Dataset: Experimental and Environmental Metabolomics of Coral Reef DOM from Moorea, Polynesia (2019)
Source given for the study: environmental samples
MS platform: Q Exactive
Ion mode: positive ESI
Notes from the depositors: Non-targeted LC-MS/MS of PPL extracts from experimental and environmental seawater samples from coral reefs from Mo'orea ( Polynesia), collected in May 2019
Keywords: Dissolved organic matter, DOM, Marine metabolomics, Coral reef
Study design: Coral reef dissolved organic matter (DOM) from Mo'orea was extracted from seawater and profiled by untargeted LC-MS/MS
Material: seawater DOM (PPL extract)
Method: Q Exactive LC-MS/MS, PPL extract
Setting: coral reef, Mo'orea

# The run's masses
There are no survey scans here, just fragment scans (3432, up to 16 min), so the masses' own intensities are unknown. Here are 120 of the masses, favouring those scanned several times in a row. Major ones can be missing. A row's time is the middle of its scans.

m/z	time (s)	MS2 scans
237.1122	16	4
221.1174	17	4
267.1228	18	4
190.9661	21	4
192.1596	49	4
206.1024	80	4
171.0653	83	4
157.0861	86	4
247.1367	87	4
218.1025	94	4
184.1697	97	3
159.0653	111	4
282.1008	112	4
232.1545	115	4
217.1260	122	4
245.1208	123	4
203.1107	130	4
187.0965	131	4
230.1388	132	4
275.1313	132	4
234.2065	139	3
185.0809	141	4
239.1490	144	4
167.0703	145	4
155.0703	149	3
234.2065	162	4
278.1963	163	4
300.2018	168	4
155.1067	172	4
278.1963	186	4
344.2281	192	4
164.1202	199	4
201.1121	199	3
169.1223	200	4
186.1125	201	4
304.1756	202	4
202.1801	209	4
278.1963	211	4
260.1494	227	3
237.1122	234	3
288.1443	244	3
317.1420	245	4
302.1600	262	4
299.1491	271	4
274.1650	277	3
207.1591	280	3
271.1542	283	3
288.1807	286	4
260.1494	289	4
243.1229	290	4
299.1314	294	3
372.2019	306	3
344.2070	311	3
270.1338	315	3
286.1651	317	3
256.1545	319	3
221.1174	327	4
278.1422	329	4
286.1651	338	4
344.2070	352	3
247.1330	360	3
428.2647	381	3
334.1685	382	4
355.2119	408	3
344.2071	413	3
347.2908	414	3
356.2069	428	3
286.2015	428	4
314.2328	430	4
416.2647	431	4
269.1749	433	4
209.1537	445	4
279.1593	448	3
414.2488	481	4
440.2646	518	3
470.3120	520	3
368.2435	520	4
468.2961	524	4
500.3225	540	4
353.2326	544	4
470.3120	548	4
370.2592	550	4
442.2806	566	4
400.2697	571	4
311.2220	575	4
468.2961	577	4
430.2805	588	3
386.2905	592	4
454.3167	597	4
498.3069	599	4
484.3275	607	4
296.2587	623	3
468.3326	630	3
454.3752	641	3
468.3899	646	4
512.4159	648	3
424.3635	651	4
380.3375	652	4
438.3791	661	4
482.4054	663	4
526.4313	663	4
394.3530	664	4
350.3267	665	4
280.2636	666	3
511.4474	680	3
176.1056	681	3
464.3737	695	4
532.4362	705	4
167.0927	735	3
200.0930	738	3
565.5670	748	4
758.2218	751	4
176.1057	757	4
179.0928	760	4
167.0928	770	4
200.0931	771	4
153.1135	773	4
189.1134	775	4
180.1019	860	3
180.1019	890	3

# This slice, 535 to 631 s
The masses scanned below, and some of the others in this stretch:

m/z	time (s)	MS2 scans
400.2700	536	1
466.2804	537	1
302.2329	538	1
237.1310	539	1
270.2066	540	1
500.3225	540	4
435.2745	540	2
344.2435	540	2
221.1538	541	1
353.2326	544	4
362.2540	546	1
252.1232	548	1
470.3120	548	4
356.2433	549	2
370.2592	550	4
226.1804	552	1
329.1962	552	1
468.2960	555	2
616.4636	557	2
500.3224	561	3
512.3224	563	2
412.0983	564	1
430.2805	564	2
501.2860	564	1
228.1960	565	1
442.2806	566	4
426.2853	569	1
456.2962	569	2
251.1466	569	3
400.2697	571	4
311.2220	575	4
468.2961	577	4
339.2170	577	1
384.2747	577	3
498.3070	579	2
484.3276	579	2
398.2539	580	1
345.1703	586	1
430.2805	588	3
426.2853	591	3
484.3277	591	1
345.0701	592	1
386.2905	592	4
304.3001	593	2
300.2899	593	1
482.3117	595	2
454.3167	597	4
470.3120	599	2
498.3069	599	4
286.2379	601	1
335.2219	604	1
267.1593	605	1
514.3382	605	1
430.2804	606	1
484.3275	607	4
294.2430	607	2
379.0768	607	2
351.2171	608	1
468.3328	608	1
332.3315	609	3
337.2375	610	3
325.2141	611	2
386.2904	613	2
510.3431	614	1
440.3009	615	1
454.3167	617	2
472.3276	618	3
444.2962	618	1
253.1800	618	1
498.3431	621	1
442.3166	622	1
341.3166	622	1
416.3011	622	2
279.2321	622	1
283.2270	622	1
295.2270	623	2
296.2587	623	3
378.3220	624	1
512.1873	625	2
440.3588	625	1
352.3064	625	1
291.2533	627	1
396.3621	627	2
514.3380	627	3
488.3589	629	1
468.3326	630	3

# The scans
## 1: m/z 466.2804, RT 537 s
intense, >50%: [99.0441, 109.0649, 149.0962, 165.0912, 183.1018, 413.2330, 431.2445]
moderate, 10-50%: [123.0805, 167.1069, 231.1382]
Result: Ion C25H40NO7+, likely [M+NH4]+ of C25H36O7; structure open.
Peaks: 431.2445 C25H35O6+ (loss of H2O + NH3) | 413.2330 C25H33O5+ (loss of 2 H2O + NH3) | 231.1382 C15H19O2+ | 183.1018 C10H15O3+ | 109.0649 C7H9O+ | 99.0441 C5H7O2+

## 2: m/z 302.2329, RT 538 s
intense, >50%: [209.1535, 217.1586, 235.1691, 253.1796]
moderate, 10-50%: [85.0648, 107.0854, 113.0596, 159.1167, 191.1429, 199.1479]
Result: Composition C16H32NO4+; not identified further.
Peaks: 253.1796 C15H25O3+ | 235.1691 C15H23O2+ | 217.1586 C15H21O+ | 209.1535 C13H21O2+ | 199.1479 C15H19+ | 191.1429 C13H19O+ | 159.1167 C12H15+ | 113.0596 C6H9O2+ | 107.0854 C8H11+ | 85.0648 C5H9O+

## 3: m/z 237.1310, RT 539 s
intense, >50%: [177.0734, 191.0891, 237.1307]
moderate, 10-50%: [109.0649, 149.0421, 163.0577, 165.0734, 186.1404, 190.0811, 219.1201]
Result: Composition C14H21OS+; not identified further.
Peaks: 237.1307 precursor | 219.1201 C14H19S+ (loss of H2O) | 191.0891 C12H15S+ (loss of C2H6O) | 190.0811 C12H14S+• | 186.1404 C14H18+• | 177.0734 C11H13S+ (loss of C3H8O) | 165.0734 C10H13S+ (loss of C4H8O) | 163.0577 C10H11S+ (loss of C4H10O) | 149.0421 C9H9S+ (loss of C5H12O) | 109.0649 C7H9O+

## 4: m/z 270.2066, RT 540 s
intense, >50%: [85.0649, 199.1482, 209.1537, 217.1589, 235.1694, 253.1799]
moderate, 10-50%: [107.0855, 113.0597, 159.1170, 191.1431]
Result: Ion C15H28NO3+, likely [M+NH4]+ of C15H24O3; structure open.
Peaks: 253.1799 C15H25O3+ (loss of NH3) | 235.1694 C15H23O2+ (loss of H2O + NH3) | 217.1589 C15H21O+ (loss of 2 H2O + NH3) | 209.1537 C13H21O2+ (loss of C2H7NO) | 199.1482 C15H19+ | 191.1431 C13H19O+ | 159.1170 C12H15+ | 113.0597 C6H9O2+ | 107.0855 C8H11+ | 85.0649 C5H9O+

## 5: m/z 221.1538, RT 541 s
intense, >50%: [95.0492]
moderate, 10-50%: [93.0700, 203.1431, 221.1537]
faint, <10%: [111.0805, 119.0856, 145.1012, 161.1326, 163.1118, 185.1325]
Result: Composition C14H21O2+; not identified further.
Peaks: 221.1537 precursor | 203.1431 C14H19O+ (loss of H2O) | 185.1325 C14H17+ (loss of 2 H2O) | 163.1118 C11H15O+ (loss of C3H6O) | 161.1326 C12H17+ (loss of C2H4O2) | 119.0856 C9H11+ | 111.0805 C7H11O+ | 95.0492 C6H7O+ | 93.0700 C7H9+

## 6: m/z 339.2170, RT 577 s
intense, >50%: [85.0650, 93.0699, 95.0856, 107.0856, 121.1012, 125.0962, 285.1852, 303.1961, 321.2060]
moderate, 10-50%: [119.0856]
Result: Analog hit: FA 18:2;O3 | [M+H-H2O]+ | delta +27.9949 | +CO. Ion formula C19H31O5+. The scaffold is a hypothesis.
Peaks: 321.2060 C19H29O4+ (loss of H2O) | 303.1961 C19H27O3+ (loss of 2 H2O) | 285.1852 C19H25O2+ (loss of 3 H2O) | 119.0856 C9H11+ | 107.0856 C8H11+ | 95.0856 C7H11+ | 93.0699 C7H9+

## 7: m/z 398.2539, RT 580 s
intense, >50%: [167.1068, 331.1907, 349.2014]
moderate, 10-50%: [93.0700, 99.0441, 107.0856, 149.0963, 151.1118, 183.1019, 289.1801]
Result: Best ion formula, uncertain: C21H36NO6+.
Peaks: 349.2014 C20H29O5+ | 331.1907 C20H27O4+ | 289.1801 C18H25O3+ | 183.1019 C10H15O3+ | 151.1118 C10H15O+ | 107.0856 C8H11+ | 99.0441 C5H7O2+ | 93.0700 C7H9+

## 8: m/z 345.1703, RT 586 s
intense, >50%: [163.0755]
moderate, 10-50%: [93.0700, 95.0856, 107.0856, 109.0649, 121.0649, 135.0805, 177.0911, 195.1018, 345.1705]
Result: Composition C20H25O5+; not identified further.
Peaks: 345.1705 precursor | 195.1018 C11H15O3+ | 177.0911 C11H13O2+ | 163.0755 C10H11O2+ | 109.0649 C7H9O+ | 107.0856 C8H11+ | 95.0856 C7H11+ | 93.0700 C7H9+

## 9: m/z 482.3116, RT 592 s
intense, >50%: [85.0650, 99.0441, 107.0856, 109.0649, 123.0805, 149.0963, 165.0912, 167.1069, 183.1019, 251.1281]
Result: Ion C26H44NO7+, likely [M+NH4]+ of C26H40O7; structure open.
Peaks: 251.1281 C14H19O4+ | 183.1019 C10H15O3+ | 109.0649 C7H9O+ | 107.0856 C8H11+ | 99.0441 C5H7O2+ | 85.0650 C5H9O+

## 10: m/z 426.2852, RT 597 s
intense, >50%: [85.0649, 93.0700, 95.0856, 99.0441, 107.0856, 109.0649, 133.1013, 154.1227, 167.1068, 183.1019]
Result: Composition C23H40NO6+; not identified further.
Peaks: 183.1019 C10H15O3+ | 154.1227 C9H16NO+ | 109.0649 C7H9O+ | 107.0856 C8H11+ | 99.0441 C5H7O2+ | 95.0856 C7H11+ | 93.0700 C7H9+ | 85.0649 C5H9O+

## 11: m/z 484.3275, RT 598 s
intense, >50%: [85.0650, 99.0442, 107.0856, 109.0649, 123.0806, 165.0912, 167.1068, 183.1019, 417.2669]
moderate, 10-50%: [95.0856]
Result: Ion C26H46NO7+, likely [M+NH4]+ of C26H42O7; structure open.
Peaks: 183.1019 C10H15O3+ | 109.0649 C7H9O+ | 107.0856 C8H11+ | 99.0442 C5H7O2+ | 95.0856 C7H11+ | 85.0650 C5H9O+

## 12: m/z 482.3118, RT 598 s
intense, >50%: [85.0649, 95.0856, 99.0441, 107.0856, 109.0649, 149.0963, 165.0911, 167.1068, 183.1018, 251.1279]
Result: Ion C26H44NO7+, likely [M+NH4]+ of C26H40O7; structure open.
Peaks: 251.1279 C14H19O4+ | 183.1018 C10H15O3+ | 109.0649 C7H9O+ | 107.0856 C8H11+ | 99.0441 C5H7O2+ | 95.0856 C7H11+ | 85.0649 C5H9O+

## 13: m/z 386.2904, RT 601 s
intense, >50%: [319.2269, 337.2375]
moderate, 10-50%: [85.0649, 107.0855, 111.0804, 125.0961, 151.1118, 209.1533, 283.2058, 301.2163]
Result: Composition C21H40NO5+; not identified further.
Peaks: 337.2375 C20H33O4+ | 319.2269 C20H31O3+ | 301.2163 C20H29O2+ | 283.2058 C20H27O+ | 209.1533 C13H21O2+ | 151.1118 C10H15O+ | 111.0804 C7H11O+ | 107.0855 C8H11+ | 85.0649 C5H9O+

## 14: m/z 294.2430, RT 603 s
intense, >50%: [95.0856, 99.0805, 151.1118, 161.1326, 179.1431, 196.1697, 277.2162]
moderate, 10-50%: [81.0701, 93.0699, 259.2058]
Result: Composition C18H32NO2+; not identified further.
Peaks: 277.2162 C18H29O2+ (loss of NH3) | 259.2058 C18H27O+ (loss of H2O + NH3) | 196.1697 C12H22NO+ (loss of C6H10O) | 179.1431 C12H19O+ | 161.1326 C12H17+ | 151.1118 C10H15O+ | 99.0805 C6H11O+ | 95.0856 C7H11+ | 93.0699 C7H9+ | 81.0701 C6H9+

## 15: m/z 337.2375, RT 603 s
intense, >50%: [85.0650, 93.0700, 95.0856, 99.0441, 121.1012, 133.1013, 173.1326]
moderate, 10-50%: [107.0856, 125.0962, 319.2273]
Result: Composition C20H33O4+; not identified further.
Peaks: 319.2273 C20H31O3+ (loss of H2O) | 173.1326 C13H17+ | 107.0856 C8H11+ | 99.0441 C5H7O2+ | 95.0856 C7H11+ | 93.0700 C7H9+ | 85.0650 C5H9O+

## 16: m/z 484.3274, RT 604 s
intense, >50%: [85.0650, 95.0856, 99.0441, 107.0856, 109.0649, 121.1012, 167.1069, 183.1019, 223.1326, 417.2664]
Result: Ion C26H46NO7+, likely [M+NH4]+ of C26H42O7; structure open.
Peaks: 223.1326 C13H19O3+ | 183.1019 C10H15O3+ | 109.0649 C7H9O+ | 107.0856 C8H11+ | 99.0441 C5H7O2+ | 95.0856 C7H11+ | 85.0650 C5H9O+

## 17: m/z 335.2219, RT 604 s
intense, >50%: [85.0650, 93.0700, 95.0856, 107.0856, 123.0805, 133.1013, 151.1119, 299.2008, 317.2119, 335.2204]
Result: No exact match. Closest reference: FA 18:2;O3 ([M+H-2H2O]+ 293.2111), shifted by +42.0106 (+C2H2O). Ion formula C20H31O4+. Treat the relationship as a lead only.
Peaks: 335.2204 precursor | 317.2119 C20H29O3+ (loss of H2O) | 299.2008 C20H27O2+ (loss of 2 H2O) | 151.1119 C10H15O+ | 107.0856 C8H11+ | 95.0856 C7H11+ | 93.0700 C7H9+

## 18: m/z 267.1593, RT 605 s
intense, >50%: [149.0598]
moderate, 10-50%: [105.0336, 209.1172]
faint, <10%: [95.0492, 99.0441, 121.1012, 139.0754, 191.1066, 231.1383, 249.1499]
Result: Composition C15H23O4+; not identified further. Class: Benzene and substituted derivatives.
Peaks: 209.1172 C12H17O3+ (loss of C3H6O) | 149.0598 C9H9O2+ | 105.0336 C7H5O+

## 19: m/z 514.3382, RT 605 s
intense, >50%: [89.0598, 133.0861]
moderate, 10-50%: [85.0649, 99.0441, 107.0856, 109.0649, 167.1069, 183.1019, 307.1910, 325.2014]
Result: Ion C27H48NO8+, likely [M+NH4]+ of C27H44O8; structure open.
Peaks: 325.2014 C18H29O5+ | 307.1910 C18H27O4+ | 183.1019 C10H15O3+ | 109.0649 C7H9O+ | 107.0856 C8H11+ | 99.0441 C5H7O2+ | 85.0649 C5H9O+

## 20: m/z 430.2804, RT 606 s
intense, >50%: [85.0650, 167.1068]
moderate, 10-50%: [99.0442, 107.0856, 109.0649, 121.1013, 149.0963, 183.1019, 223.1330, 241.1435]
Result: Composition C22H40NO7+; not identified further.
Peaks: 241.1435 C13H21O4+ | 223.1330 C13H19O3+ | 183.1019 C10H15O3+ | 109.0649 C7H9O+ | 107.0856 C8H11+ | 99.0442 C5H7O2+ | 85.0650 C5H9O+

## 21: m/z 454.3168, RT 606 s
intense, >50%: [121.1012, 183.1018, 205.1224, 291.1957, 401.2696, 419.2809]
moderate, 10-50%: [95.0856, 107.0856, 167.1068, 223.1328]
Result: Best ion formula, uncertain: C25H44NO6+.
Peaks: 419.2809 C25H39O5+ (loss of H2O + NH3) | 401.2696 C25H37O4+ (loss of 2 H2O + NH3) | 291.1957 C18H27O3+ | 223.1328 C13H19O3+ | 205.1224 C13H17O2+ | 183.1018 C10H15O3+ | 107.0856 C8H11+ | 95.0856 C7H11+

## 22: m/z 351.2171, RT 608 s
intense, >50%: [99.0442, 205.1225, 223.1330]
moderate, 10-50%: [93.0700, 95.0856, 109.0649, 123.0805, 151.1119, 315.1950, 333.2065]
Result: Composition C20H31O5+; not identified further.
Peaks: 333.2065 C20H29O4+ (loss of H2O) | 315.1950 C20H27O3+ (loss of 2 H2O) | 223.1330 C13H19O3+ | 205.1225 C13H17O2+ | 151.1119 C10H15O+ | 109.0649 C7H9O+ | 99.0442 C5H7O2+ | 95.0856 C7H11+ | 93.0700 C7H9+

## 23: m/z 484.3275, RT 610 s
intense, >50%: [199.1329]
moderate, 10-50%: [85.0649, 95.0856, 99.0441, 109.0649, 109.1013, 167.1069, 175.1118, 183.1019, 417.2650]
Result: Ion C26H46NO7+, likely [M+NH4]+ of C26H42O7; structure open.
Peaks: 417.2650 C25H37O5+ | 199.1329 C11H19O3+ | 183.1019 C10H15O3+ | 175.1118 C12H15O+ | 109.1013 C8H13+ | 109.0649 C7H9O+ | 99.0441 C5H7O2+ | 95.0856 C7H11+ | 85.0649 C5H9O+

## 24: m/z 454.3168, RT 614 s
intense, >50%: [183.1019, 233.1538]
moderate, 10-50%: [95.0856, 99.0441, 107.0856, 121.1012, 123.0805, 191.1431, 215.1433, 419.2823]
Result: Composition C25H44NO6+; not identified further.
Peaks: 233.1538 C15H21O2+ | 215.1433 C15H19O+ | 191.1431 C13H19O+ | 183.1019 C10H15O3+ | 107.0856 C8H11+ | 99.0441 C5H7O2+ | 95.0856 C7H11+

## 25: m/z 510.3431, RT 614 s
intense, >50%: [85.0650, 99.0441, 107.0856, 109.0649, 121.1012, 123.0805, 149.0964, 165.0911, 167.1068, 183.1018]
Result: Ion C28H48NO7+, likely [M+NH4]+ of C28H44O7; structure open.
Peaks: 183.1018 C10H15O3+ | 109.0649 C7H9O+ | 107.0856 C8H11+ | 99.0441 C5H7O2+ | 85.0650 C5H9O+

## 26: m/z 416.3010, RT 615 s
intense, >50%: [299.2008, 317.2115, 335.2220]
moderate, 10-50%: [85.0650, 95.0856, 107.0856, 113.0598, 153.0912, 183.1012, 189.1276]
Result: Ion C22H42NO6+, likely [M+NH4]+ of C22H38O6; structure open.
Peaks: 335.2220 C20H31O4+ | 317.2115 C20H29O3+ | 299.2008 C20H27O2+ | 189.1276 C13H17O+ | 183.1012 C10H15O3+ | 113.0598 C6H9O2+ | 107.0856 C8H11+ | 95.0856 C7H11+ | 85.0650 C5H9O+

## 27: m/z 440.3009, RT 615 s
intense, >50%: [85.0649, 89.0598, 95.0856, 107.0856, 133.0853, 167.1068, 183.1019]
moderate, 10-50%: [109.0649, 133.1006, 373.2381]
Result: Composition C24H42NO6+; not identified further.
Peaks: 373.2381 C23H33O4+ | 183.1019 C10H15O3+ | 109.0649 C7H9O+ | 107.0856 C8H11+ | 95.0856 C7H11+ | 85.0649 C5H9O+

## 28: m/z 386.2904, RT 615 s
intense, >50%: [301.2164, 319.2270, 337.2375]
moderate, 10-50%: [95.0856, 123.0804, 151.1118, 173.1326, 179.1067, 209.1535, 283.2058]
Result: Composition C21H40NO5+; not identified further.
Peaks: 337.2375 C20H33O4+ | 319.2270 C20H31O3+ | 301.2164 C20H29O2+ | 283.2058 C20H27O+ | 209.1535 C13H21O2+ | 179.1067 C11H15O2+ | 173.1326 C13H17+ | 151.1118 C10H15O+ | 95.0856 C7H11+

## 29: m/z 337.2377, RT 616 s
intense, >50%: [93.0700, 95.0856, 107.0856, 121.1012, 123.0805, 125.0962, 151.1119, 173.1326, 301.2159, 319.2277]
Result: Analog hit: FA 18:2;O3 | [M+H-2H2O]+ | delta +44.0262 | +C2H4O. Ion formula C20H33O4+. Treat the relationship as a lead only.
Peaks: 319.2277 C20H31O3+ (loss of H2O) | 301.2159 C20H29O2+ (loss of 2 H2O) | 173.1326 C13H17+ | 151.1119 C10H15O+ | 107.0856 C8H11+ | 95.0856 C7H11+ | 93.0700 C7H9+

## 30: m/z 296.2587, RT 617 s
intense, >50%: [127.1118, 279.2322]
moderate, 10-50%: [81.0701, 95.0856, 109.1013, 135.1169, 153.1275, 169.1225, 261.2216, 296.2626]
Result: Composition C18H34NO2+; not identified further.
Peaks: 279.2322 C18H31O2+ (loss of NH3) | 261.2216 C18H29O+ (loss of H2O + NH3) | 169.1225 C10H17O2+ | 153.1275 C10H17O+ | 135.1169 C10H15+ | 127.1118 C8H15O+ | 109.1013 C8H13+ | 95.0856 C7H11+ | 81.0701 C6H9+

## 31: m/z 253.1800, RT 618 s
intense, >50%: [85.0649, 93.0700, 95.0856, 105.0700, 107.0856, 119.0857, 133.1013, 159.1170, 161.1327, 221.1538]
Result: Composition C15H25O3+; not identified further.
Peaks: 221.1538 C14H21O2+ (loss of CH4O) | 161.1327 C12H17+ (loss of C3H8O3) | 159.1170 C12H15+ | 119.0857 C9H11+ | 107.0856 C8H11+ | 105.0700 C8H9+ | 95.0856 C7H11+ | 93.0700 C7H9+ | 85.0649 C5H9O+

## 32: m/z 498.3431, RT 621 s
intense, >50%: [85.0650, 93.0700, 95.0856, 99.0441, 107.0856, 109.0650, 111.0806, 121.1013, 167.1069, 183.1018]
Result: Ion C27H48NO7+, likely [M+NH4]+ of C27H44O7; structure open.
Peaks: 183.1018 C10H15O3+ | 111.0806 C7H11O+ | 109.0650 C7H9O+ | 107.0856 C8H11+ | 99.0441 C5H7O2+ | 95.0856 C7H11+ | 93.0700 C7H9+ | 85.0650 C5H9O+

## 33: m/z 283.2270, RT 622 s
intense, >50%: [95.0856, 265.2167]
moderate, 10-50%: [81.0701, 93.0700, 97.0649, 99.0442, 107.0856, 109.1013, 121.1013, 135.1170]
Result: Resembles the [M+H-H2O]+ spectrum of FA 18:2;O3 (m/z 311.2217); the precursor differs by -CO. Ion formula C17H31O3+. Treat the relationship as a lead only.
Peaks: 265.2167 C17H29O2+ (loss of H2O) | 135.1170 C10H15+ | 109.1013 C8H13+ | 107.0856 C8H11+ | 97.0649 C6H9O+ | 95.0856 C7H11+ | 93.0700 C7H9+ | 81.0701 C6H9+

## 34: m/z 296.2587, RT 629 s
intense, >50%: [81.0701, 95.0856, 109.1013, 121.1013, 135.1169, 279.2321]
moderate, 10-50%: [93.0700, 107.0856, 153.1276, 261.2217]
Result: Composition C18H34NO2+; not identified further.
Peaks: 279.2321 C18H31O2+ (loss of NH3) | 261.2217 C18H29O+ (loss of H2O + NH3) | 153.1276 C10H17O+ | 135.1169 C10H15+ | 109.1013 C8H13+ | 107.0856 C8H11+ | 95.0856 C7H11+ | 93.0700 C7H9+ | 81.0701 C6H9+

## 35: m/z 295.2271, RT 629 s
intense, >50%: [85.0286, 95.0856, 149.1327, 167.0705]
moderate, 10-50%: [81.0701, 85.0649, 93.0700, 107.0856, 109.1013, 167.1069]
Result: Composition C18H31O3+; not identified further.
Peaks: 167.0705 C9H11O3+ | 149.1327 C11H17+ | 109.1013 C8H13+ | 107.0856 C8H11+ | 95.0856 C7H11+ | 93.0700 C7H9+ | 85.0649 C5H9O+ | 85.0286 C4H5O2+ | 81.0701 C6H9+

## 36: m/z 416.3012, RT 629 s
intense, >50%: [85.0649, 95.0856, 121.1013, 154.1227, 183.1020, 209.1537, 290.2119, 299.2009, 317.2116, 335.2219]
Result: Composition C22H42NO6+; not identified further.
Peaks: 335.2219 C20H31O4+ | 317.2116 C20H29O3+ | 299.2009 C20H27O2+ | 209.1537 C13H21O2+ | 183.1020 C10H15O3+ | 154.1227 C9H16NO+ | 95.0856 C7H11+ | 85.0649 C5H9O+

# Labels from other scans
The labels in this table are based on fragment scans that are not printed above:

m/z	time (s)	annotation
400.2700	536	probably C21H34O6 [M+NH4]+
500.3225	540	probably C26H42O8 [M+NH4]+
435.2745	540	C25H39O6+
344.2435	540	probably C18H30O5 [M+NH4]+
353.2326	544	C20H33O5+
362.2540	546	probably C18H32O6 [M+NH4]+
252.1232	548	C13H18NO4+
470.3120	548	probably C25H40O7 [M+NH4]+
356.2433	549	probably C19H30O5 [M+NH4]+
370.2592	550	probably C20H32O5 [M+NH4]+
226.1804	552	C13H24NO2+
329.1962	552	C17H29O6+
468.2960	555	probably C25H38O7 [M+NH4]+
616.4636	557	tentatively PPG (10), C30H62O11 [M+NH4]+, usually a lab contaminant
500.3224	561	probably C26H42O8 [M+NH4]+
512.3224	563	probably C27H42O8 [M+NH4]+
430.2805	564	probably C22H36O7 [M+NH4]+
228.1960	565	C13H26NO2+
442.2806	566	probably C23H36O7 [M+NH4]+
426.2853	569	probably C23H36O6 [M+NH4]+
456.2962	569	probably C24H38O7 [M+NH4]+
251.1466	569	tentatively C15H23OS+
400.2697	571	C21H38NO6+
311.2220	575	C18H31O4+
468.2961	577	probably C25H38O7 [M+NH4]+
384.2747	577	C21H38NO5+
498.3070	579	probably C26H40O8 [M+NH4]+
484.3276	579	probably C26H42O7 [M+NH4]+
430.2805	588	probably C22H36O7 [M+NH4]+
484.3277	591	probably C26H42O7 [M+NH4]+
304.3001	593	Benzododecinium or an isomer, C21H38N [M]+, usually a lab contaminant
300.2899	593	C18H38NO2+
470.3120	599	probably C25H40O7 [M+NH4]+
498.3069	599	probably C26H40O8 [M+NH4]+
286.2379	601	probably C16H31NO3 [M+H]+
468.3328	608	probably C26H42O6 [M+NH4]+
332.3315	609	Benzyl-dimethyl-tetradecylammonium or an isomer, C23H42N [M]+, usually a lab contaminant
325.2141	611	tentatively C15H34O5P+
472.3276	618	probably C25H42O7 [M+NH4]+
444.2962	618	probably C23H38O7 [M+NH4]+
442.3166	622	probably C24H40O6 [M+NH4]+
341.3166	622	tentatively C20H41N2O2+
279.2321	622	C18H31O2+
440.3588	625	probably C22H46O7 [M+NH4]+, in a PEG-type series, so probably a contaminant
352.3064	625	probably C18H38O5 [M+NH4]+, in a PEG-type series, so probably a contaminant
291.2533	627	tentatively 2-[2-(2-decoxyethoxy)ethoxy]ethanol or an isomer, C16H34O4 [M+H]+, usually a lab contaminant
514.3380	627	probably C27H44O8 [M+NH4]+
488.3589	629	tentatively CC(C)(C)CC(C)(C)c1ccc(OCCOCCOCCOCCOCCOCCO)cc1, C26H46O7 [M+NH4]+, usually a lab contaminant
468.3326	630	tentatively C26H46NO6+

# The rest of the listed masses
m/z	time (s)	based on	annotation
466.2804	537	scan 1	probably C25H36O7 [M+NH4]+
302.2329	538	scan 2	C16H32NO4+
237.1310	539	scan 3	C14H21OS+
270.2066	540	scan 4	probably C15H24O3 [M+NH4]+
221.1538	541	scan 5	C14H21O2+
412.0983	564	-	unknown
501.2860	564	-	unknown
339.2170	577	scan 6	C19H31O5+
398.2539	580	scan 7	tentatively C21H36NO6+
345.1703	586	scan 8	C20H25O5+
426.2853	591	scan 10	C23H40NO6+
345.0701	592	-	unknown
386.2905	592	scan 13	C21H40NO5+
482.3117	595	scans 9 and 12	probably C26H40O7 [M+NH4]+
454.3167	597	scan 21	tentatively C25H44NO6+
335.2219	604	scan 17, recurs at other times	C20H31O4+ (perhaps background, or a peak's tail)
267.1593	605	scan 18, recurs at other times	C15H23O4+ (perhaps background, or a peak's tail)
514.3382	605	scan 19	probably C27H44O8 [M+NH4]+
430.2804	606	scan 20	C22H40NO7+
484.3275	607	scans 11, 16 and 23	probably C26H42O7 [M+NH4]+
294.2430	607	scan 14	C18H32NO2+
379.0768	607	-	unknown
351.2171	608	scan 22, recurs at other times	C20H31O5+ (perhaps background, or a peak's tail)
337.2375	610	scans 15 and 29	C20H33O4+
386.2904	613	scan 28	C21H40NO5+
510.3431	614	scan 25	probably C28H44O7 [M+NH4]+
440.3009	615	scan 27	C24H42NO6+
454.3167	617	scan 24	C25H44NO6+
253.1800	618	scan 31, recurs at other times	C15H25O3+ (perhaps background, or a peak's tail)
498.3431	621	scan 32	probably C27H44O7 [M+NH4]+
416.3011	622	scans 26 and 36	probably C22H38O6 [M+NH4]+
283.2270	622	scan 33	C17H31O3+
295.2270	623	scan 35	C18H31O3+
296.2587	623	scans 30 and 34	C18H34NO2+
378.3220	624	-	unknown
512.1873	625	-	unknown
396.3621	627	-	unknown